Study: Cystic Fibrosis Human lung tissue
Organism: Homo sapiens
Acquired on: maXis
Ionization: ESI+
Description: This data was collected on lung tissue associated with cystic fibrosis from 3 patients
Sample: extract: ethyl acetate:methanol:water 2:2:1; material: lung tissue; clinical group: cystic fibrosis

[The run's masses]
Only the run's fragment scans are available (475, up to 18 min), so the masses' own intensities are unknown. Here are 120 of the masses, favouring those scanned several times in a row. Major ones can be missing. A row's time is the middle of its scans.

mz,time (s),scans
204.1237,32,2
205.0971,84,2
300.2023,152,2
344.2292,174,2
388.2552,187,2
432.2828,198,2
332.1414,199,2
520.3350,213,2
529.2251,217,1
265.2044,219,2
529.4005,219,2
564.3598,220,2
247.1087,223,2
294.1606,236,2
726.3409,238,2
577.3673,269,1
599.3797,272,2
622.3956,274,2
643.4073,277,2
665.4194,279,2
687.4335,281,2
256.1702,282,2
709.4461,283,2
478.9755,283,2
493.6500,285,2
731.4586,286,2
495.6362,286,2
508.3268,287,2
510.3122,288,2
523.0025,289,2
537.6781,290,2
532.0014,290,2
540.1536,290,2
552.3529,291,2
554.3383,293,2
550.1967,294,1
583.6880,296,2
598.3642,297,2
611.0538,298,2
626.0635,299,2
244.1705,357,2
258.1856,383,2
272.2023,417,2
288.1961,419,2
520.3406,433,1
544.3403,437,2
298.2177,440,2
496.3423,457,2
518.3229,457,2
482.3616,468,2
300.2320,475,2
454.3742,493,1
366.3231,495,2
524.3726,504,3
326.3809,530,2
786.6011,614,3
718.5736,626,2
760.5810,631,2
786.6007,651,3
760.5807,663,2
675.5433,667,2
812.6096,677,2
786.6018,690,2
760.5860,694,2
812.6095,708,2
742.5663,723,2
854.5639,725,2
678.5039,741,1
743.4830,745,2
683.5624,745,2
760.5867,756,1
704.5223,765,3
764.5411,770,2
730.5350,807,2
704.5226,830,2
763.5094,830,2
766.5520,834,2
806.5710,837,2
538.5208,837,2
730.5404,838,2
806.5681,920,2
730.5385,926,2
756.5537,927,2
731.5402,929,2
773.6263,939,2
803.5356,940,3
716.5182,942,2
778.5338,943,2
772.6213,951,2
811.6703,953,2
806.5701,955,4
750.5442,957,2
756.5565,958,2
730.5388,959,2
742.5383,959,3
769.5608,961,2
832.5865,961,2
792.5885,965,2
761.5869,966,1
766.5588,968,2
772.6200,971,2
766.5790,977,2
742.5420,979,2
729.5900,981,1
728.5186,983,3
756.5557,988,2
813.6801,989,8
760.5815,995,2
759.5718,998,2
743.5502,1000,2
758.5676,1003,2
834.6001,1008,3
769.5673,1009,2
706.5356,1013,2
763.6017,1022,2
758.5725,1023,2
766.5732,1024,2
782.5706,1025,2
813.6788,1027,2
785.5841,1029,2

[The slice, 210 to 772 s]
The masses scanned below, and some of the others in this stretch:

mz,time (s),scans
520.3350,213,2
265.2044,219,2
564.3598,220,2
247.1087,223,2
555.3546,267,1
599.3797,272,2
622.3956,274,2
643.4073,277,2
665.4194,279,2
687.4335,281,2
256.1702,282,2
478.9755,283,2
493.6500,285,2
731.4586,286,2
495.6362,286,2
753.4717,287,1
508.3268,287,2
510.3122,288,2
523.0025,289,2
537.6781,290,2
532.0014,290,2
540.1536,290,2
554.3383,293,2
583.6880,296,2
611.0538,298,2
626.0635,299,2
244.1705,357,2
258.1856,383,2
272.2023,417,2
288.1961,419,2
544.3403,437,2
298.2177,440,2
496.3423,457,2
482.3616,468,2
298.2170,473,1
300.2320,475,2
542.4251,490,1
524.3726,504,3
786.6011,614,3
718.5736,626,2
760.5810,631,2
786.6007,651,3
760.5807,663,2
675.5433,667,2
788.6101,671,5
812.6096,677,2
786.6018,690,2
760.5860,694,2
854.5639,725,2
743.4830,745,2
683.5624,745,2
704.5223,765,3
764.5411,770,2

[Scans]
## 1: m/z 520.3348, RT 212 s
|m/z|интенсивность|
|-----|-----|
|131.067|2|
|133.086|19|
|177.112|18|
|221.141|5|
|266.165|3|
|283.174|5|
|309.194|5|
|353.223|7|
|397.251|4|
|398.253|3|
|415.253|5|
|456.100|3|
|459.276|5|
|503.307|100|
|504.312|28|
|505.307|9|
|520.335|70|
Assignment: Likely undecaethylene glycol, OCCOCCOCCOCCOCCOCCOCCOCCOCCOCCOCCO (C22H46O12, [M+NH4]+). Likely class: Organooxygen compounds.
Fragment ions: m/z 133.086 C6H13O3+ (*CCOCCOCCO); m/z 177.112 C8H17O4+ (*CCOCCOCCOCCO); m/z 283.174 C12H27O7+ (*OCCOCCOCCOCCOCCOCCO); m/z 415.253 C18H39O10+ (*OCCOCCOCCOCCOCCOCCOCCOCCOCCO); m/z 503.307 C22H47O12+; m/z 520.335 precursor
Possible structures for C22H46O12 [M+NH4]+ (probability): undecaethylene glycol, OCCOCCOCCOCCOCCOCCOCCOCCOCCOCCOCCO (0.84); other (0.16)

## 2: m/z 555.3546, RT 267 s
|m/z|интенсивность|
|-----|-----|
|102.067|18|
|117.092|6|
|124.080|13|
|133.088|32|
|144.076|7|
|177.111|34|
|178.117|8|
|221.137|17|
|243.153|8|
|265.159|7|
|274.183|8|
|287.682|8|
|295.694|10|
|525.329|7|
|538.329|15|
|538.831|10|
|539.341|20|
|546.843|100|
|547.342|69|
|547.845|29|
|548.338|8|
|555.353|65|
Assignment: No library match. No confident formula. Losses from the precursor: NH3 to 538.329. Small ions: 144.076 C5H10N3O2+.

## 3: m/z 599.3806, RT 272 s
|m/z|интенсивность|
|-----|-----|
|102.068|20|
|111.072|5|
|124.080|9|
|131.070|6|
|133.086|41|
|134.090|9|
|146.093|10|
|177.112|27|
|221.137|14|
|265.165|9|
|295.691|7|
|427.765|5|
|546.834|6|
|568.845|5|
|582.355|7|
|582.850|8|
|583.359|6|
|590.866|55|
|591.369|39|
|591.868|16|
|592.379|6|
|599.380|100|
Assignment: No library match. No confident formula. Losses from the precursor: NH3 to 582.355.

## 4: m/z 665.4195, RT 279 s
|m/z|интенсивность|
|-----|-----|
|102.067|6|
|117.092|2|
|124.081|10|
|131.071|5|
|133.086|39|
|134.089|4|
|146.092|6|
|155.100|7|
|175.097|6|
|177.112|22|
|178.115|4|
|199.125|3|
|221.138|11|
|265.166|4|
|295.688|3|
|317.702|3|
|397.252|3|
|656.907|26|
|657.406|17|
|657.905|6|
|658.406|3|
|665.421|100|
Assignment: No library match. No confident formula. Small ions: 146.092 C5H12N3O2+, 117.092 C6H13O2+.

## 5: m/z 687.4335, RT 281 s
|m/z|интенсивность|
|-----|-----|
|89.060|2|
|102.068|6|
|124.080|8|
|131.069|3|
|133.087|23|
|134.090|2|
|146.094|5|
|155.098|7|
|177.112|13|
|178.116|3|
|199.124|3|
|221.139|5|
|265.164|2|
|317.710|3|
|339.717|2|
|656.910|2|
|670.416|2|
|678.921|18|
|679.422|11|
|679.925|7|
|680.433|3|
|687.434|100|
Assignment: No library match. No confident formula. Small ions: 133.087 C6H13O3+, 89.060 C4H9O2+. Often a marker: 133.087 (polyethylene glycol unit); isomers are possible.

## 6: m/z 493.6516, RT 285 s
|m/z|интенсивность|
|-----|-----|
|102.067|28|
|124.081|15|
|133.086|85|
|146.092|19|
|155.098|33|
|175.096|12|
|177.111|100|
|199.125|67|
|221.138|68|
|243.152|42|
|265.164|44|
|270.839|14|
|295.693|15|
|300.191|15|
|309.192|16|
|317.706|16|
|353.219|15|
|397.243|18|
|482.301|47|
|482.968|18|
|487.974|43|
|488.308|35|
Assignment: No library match. No confident formula. Small ions: 146.092 C5H12N3O2+, 133.086 C6H13O3+. Often a marker: 133.086 (polyethylene glycol unit); isomers are possible.

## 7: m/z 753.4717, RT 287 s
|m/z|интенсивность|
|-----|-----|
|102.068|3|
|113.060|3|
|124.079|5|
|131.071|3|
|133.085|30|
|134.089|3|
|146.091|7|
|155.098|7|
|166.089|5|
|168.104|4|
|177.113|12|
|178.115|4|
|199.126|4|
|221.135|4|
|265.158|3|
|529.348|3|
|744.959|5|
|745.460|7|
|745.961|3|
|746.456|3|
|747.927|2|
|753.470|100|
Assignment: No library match. No confident formula. Small ions: 131.071 C6H11O3+, 113.060 C6H9O2+.

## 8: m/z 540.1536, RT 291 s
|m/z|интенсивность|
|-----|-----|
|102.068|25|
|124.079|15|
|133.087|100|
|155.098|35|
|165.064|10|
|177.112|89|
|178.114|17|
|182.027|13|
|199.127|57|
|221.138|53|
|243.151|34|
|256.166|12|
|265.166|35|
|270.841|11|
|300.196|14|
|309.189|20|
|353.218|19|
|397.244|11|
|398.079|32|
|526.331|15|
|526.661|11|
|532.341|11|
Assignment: Likely piperacillin, CCN1CCN(C(=O)NC(C(=O)NC2C(=O)N3C2SC(C)(C)C3C(=O)O)c2ccccc2)C(=O)C1=O or a close isomer (C23H27N5O7S, [M+Na]+).
Fragment ions: m/z 133.087 C6H13O3+; m/z 165.064 C6H10N2NaO2+; m/z 182.027 C8H8NO2S+; m/z 199.127 C10H19N2S+
Possible structures for C23H27N5O7S [M+Na]+ (probability): piperacillin, CCN1CCN(C(=O)NC(C(=O)NC2C(=O)N3C2SC(C)(C)C3C(=O)O)c2ccccc2)C(=O)C1=O (0.48); CCN1CCN(C(=O)NCC(=O)N(c2ccccc2)C2C(=O)N3C2SC(C)(C)C3C(=O)O)C(=O)C1=O (0.05); CCN1CCN(C(=O)NC(C(=O)NC2=CNC(C(=O)O)C(C)(C)SC2=O)c2ccccc2)C(=O)C1=O (0.04); CCN1CCN(C(=O)NC(C(=O)NC2(C(=O)O)N3C(=O)CC3SC2(C)C)c2ccccc2)C(=O)C1=O (0.04); CCN1CCN(C(=O)NN(C(=O)Cc2ccccc2)C2C(=O)N3C2SC(C)(C)C3C(=O)O)C(=O)C1=O (0.04); other (0.35)

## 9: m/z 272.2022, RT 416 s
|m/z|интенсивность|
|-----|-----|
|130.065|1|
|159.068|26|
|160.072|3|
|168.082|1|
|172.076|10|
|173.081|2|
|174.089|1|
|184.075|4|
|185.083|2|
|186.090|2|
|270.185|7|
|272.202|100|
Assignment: The ion is C18H26NO+. Likely class: Quinolines and derivatives.
Fragment ions: m/z 159.068 C10H9NO+•; m/z 172.076 C11H10NO+; m/z 186.090 C12H12NO+; m/z 272.202 precursor

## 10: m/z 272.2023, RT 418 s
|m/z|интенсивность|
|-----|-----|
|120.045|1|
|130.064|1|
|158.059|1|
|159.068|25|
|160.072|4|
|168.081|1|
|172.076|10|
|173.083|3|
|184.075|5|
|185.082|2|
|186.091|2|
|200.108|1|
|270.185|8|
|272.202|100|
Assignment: Tentatively 2-Nonylquinolin-4(1h)-One, CCCCCCCCCc1cc(=O)c2ccccc2[nH]1 (C18H25NO, [M+H]+). Likely class: Quinolines and derivatives.
Fragment ions: m/z 159.068 C10H9NO+•; m/z 172.076 C11H10NO+; m/z 173.083 C11H11NO+•; m/z 186.091 C12H12NO+; m/z 272.202 precursor
Possible structures for C18H25NO [M+H]+ (probability): 2-Nonylquinolin-4(1h)-One, CCCCCCCCCc1cc(=O)c2ccccc2[nH]1 (0.65); 3-methyl-2-octyl-1H-quinolin-4-one, CCCCCCCCc1[nH]c2ccccc2c(=O)c1C (0.04); other (0.31)

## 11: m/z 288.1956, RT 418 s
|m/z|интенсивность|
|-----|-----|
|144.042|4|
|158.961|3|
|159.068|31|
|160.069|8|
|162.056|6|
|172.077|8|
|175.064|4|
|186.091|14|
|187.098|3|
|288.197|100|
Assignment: The ion is C18H26NO2+. Likely class: Quinolines and derivatives.
Fragment ions: m/z 159.068 C10H9NO+•; m/z 162.056 C9H8NO2+; m/z 175.064 C10H9NO2+•; m/z 186.091 C12H12NO+; m/z 288.197 precursor

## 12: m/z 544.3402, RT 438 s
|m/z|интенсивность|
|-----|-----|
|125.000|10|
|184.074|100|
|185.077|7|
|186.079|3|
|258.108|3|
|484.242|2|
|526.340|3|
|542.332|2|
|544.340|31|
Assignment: Tentatively the lipid LPC 20:4 (C28H50NO7P, [M+H]+).
Fragment ions: m/z 125.000 C2H6O4P+; m/z 544.340 precursor

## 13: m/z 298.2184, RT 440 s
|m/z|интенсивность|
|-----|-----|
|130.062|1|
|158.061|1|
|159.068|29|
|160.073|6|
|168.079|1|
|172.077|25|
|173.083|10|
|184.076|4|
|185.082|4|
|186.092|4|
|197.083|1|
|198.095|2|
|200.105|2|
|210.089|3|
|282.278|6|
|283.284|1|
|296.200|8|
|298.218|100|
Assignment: Tentatively CCCCCCCCC=CCc1cc(=O)c2ccccc2[nH]1 or a related isomer (C20H27NO, [M+H]+). Likely class: Quinolines and derivatives.
Fragment ions: m/z 159.068 C10H9NO+•; m/z 172.077 C11H10NO+; m/z 186.092 C12H12NO+; m/z 298.218 precursor

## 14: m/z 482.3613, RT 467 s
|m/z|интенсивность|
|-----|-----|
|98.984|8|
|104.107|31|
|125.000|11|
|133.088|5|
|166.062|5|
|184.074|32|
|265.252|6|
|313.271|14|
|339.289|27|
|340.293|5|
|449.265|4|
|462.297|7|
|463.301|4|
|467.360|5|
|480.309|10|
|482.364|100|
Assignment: Tentatively the lipid LPC O-16:0 (C24H52NO6P, [M+H]+).
Fragment ions: m/z 98.984 H4O4P+; m/z 104.107 C5H14NO+; m/z 125.000 C2H6O4P+; m/z 166.062 C5H13NO3P+; m/z 265.252 C18H33O+; m/z 339.289 C21H39O3+; m/z 482.364 precursor

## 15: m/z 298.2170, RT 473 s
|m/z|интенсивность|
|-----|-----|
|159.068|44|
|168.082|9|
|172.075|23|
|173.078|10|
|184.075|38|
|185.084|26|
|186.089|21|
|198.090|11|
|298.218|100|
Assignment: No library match. Tentative formulas, best first: C20H28NO+ 0.82. Top candidate: [M+H]+ of C20H27NO.

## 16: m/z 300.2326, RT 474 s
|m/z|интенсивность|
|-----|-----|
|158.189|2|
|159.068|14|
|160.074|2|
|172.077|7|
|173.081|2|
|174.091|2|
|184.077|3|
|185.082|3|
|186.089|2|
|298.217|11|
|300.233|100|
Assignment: Tentatively 2-Undecyl-4(1H)-quinolinone, CCCCCCCCCCCc1cc(=O)c2ccccc2[nH]1 or a related isomer (C20H29NO, [M+H]+).

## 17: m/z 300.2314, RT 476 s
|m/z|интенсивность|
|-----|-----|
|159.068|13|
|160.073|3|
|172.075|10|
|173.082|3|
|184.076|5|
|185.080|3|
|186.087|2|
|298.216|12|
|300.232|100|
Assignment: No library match. Tentative formulas, best first: C20H30NO+ 0.29.

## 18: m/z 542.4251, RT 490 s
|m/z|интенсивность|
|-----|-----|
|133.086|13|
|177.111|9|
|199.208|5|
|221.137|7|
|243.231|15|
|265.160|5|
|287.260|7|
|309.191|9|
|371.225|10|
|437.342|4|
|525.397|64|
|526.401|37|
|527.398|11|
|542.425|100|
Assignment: C27H60NO9+; most likely C27H56O9 as [M+NH4]+. No structure assigned. Likely class: Organooxygen compounds.
Fragment ions: m/z 133.086 C6H13O3+; m/z 177.111 C8H17O4+; m/z 221.137 C10H21O5+; m/z 243.231 C15H31O2+; m/z 287.260 C17H35O3+; m/z 525.397 C27H57O9+; m/z 542.425 precursor
Possible structures for C27H56O9 [M+NH4]+ (probability): CCCCCCCCCCCOCCOCCOCCOCCOCCOCCOCCOCCO (0.44); CC(C)CCCCCCCCOCCOCCOCCOCCOCCOCCOCCOCCO (in silico) (0.03); other (0.53)

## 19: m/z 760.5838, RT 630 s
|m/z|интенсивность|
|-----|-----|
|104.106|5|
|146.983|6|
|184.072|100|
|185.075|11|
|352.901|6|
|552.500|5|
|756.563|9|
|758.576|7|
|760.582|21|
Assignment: The ion is C42H83NO8P+. Likely class: Glycerophospholipids. This scan alone may not settle the call.
Fragment ions: m/z 552.500 C34H66NO4+

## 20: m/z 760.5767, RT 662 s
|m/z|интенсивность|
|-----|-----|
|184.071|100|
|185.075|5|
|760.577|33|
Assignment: Best ion formula, uncertain: C42H81NO8P+. The selected precursor is its M+2 isotope peak.

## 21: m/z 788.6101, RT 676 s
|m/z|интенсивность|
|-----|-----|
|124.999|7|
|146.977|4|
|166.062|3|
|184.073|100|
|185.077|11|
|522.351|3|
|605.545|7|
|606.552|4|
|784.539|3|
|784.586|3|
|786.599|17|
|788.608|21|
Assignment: Best ion formula, uncertain: C44H85NO8P+. The selected precursor is its M+2 isotope peak.

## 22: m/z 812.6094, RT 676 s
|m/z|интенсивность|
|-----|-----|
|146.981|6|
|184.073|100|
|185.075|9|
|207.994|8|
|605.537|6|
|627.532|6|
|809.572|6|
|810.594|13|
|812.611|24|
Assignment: Probably PC 38:4, C46H84NO8P, as [M+H]+. The selected precursor is its M+2 isotope peak.

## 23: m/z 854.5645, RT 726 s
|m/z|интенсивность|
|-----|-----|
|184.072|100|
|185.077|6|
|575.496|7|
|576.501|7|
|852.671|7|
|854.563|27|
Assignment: Best ion formula, uncertain: C48H82NNaO8P+. This ion alone may not settle the call.
Fragment ions: m/z 576.501 C36H66NO4+; m/z 854.563 precursor

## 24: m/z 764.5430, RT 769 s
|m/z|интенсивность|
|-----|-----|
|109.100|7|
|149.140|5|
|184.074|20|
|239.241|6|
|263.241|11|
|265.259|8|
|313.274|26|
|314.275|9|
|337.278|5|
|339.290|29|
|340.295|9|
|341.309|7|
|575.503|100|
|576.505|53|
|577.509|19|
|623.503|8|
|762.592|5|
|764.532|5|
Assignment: Lipid: PG 34:2 (C40H75O10P, [M+NH4]+).
Fragment ions: m/z 313.274 C19H37O3+; m/z 339.290 C21H39O3+; m/z 575.503 C37H67O4+; m/z 623.503 C34H72O7P+

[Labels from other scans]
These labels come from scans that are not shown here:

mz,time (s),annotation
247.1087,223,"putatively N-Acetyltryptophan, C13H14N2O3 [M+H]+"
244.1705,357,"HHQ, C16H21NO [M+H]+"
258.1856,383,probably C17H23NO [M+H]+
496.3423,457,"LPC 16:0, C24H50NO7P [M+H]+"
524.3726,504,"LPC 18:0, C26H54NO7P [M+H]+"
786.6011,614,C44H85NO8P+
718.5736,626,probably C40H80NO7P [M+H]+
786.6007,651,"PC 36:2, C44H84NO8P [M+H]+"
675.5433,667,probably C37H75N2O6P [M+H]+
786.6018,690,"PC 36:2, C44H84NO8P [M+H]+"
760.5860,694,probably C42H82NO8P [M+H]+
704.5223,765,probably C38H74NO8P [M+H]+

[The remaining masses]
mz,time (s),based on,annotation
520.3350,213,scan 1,"likely undecaethylene glycol, C22H46O12 [M+NH4]+, usually a lab contaminant"
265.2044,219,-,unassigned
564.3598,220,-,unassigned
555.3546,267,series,"probably an ethoxylated polymer, in a series with steps of C2H4O"
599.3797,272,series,"probably an ethoxylated polymer, in a series with steps of C2H4O"
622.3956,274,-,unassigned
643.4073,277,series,"probably an ethoxylated polymer, in a series with steps of C2H4O"
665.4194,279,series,"probably an ethoxylated polymer, in a series with steps of C2H4O"
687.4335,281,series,"probably an ethoxylated polymer, in a series with steps of C2H4O"
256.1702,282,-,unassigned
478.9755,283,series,"probably an ethoxylated polymer, in a series with steps of C2H4O"
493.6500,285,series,"probably an ethoxylated polymer, in a series with steps of C2H4O"
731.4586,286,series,"probably an ethoxylated polymer, in a series with steps of C2H4O"
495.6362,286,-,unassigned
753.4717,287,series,"probably an ethoxylated polymer, in a series with steps of C2H4O"
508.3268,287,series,"probably an ethoxylated polymer, in a series with steps of C2H4O"
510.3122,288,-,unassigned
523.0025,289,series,"probably an ethoxylated polymer, in a series with steps of C2H4O"
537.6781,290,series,"probably an ethoxylated polymer, in a series with steps of C2H4O"
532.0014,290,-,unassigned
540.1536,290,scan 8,"likely piperacillin or an isomer, C23H27N5O7S [M+Na]+"
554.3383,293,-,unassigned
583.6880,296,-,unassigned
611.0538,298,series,"probably an ethoxylated polymer, in a series with steps of C2H4O"
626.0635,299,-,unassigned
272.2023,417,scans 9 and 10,"tentatively 2-Nonylquinolin-4(1h)-One, C18H25NO [M+H]+"
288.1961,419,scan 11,C18H26NO2+
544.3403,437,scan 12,"tentatively LPC 20:4, C28H50NO7P [M+H]+"
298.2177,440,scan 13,"tentatively CCCCCCCCC=CCc1cc(=O)c2ccccc2[nH]1 or an isomer, C20H27NO [M+H]+"
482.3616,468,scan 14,"tentatively LPC O-16:0, C24H52NO6P [M+H]+"
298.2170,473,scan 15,unassigned
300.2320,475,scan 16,"tentatively 2-Undecyl-4(1H)-quinolinone or an isomer, C20H29NO [M+H]+"
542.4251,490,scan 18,probably C27H56O9 [M+NH4]+
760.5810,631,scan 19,probably C42H83NO8P+
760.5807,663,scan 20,perhaps an isotope peak of C42H81NO8P+
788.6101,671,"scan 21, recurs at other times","perhaps an isotope peak of C44H85NO8P+ (perhaps background, or a peak's tail)"
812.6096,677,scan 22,perhaps an isotope peak of C46H85NO8P+
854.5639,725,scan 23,tentatively C48H82NNaO8P+
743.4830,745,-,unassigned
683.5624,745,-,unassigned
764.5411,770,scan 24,"PG 34:2 or its isomer BMP, C40H75O10P [M+NH4]+"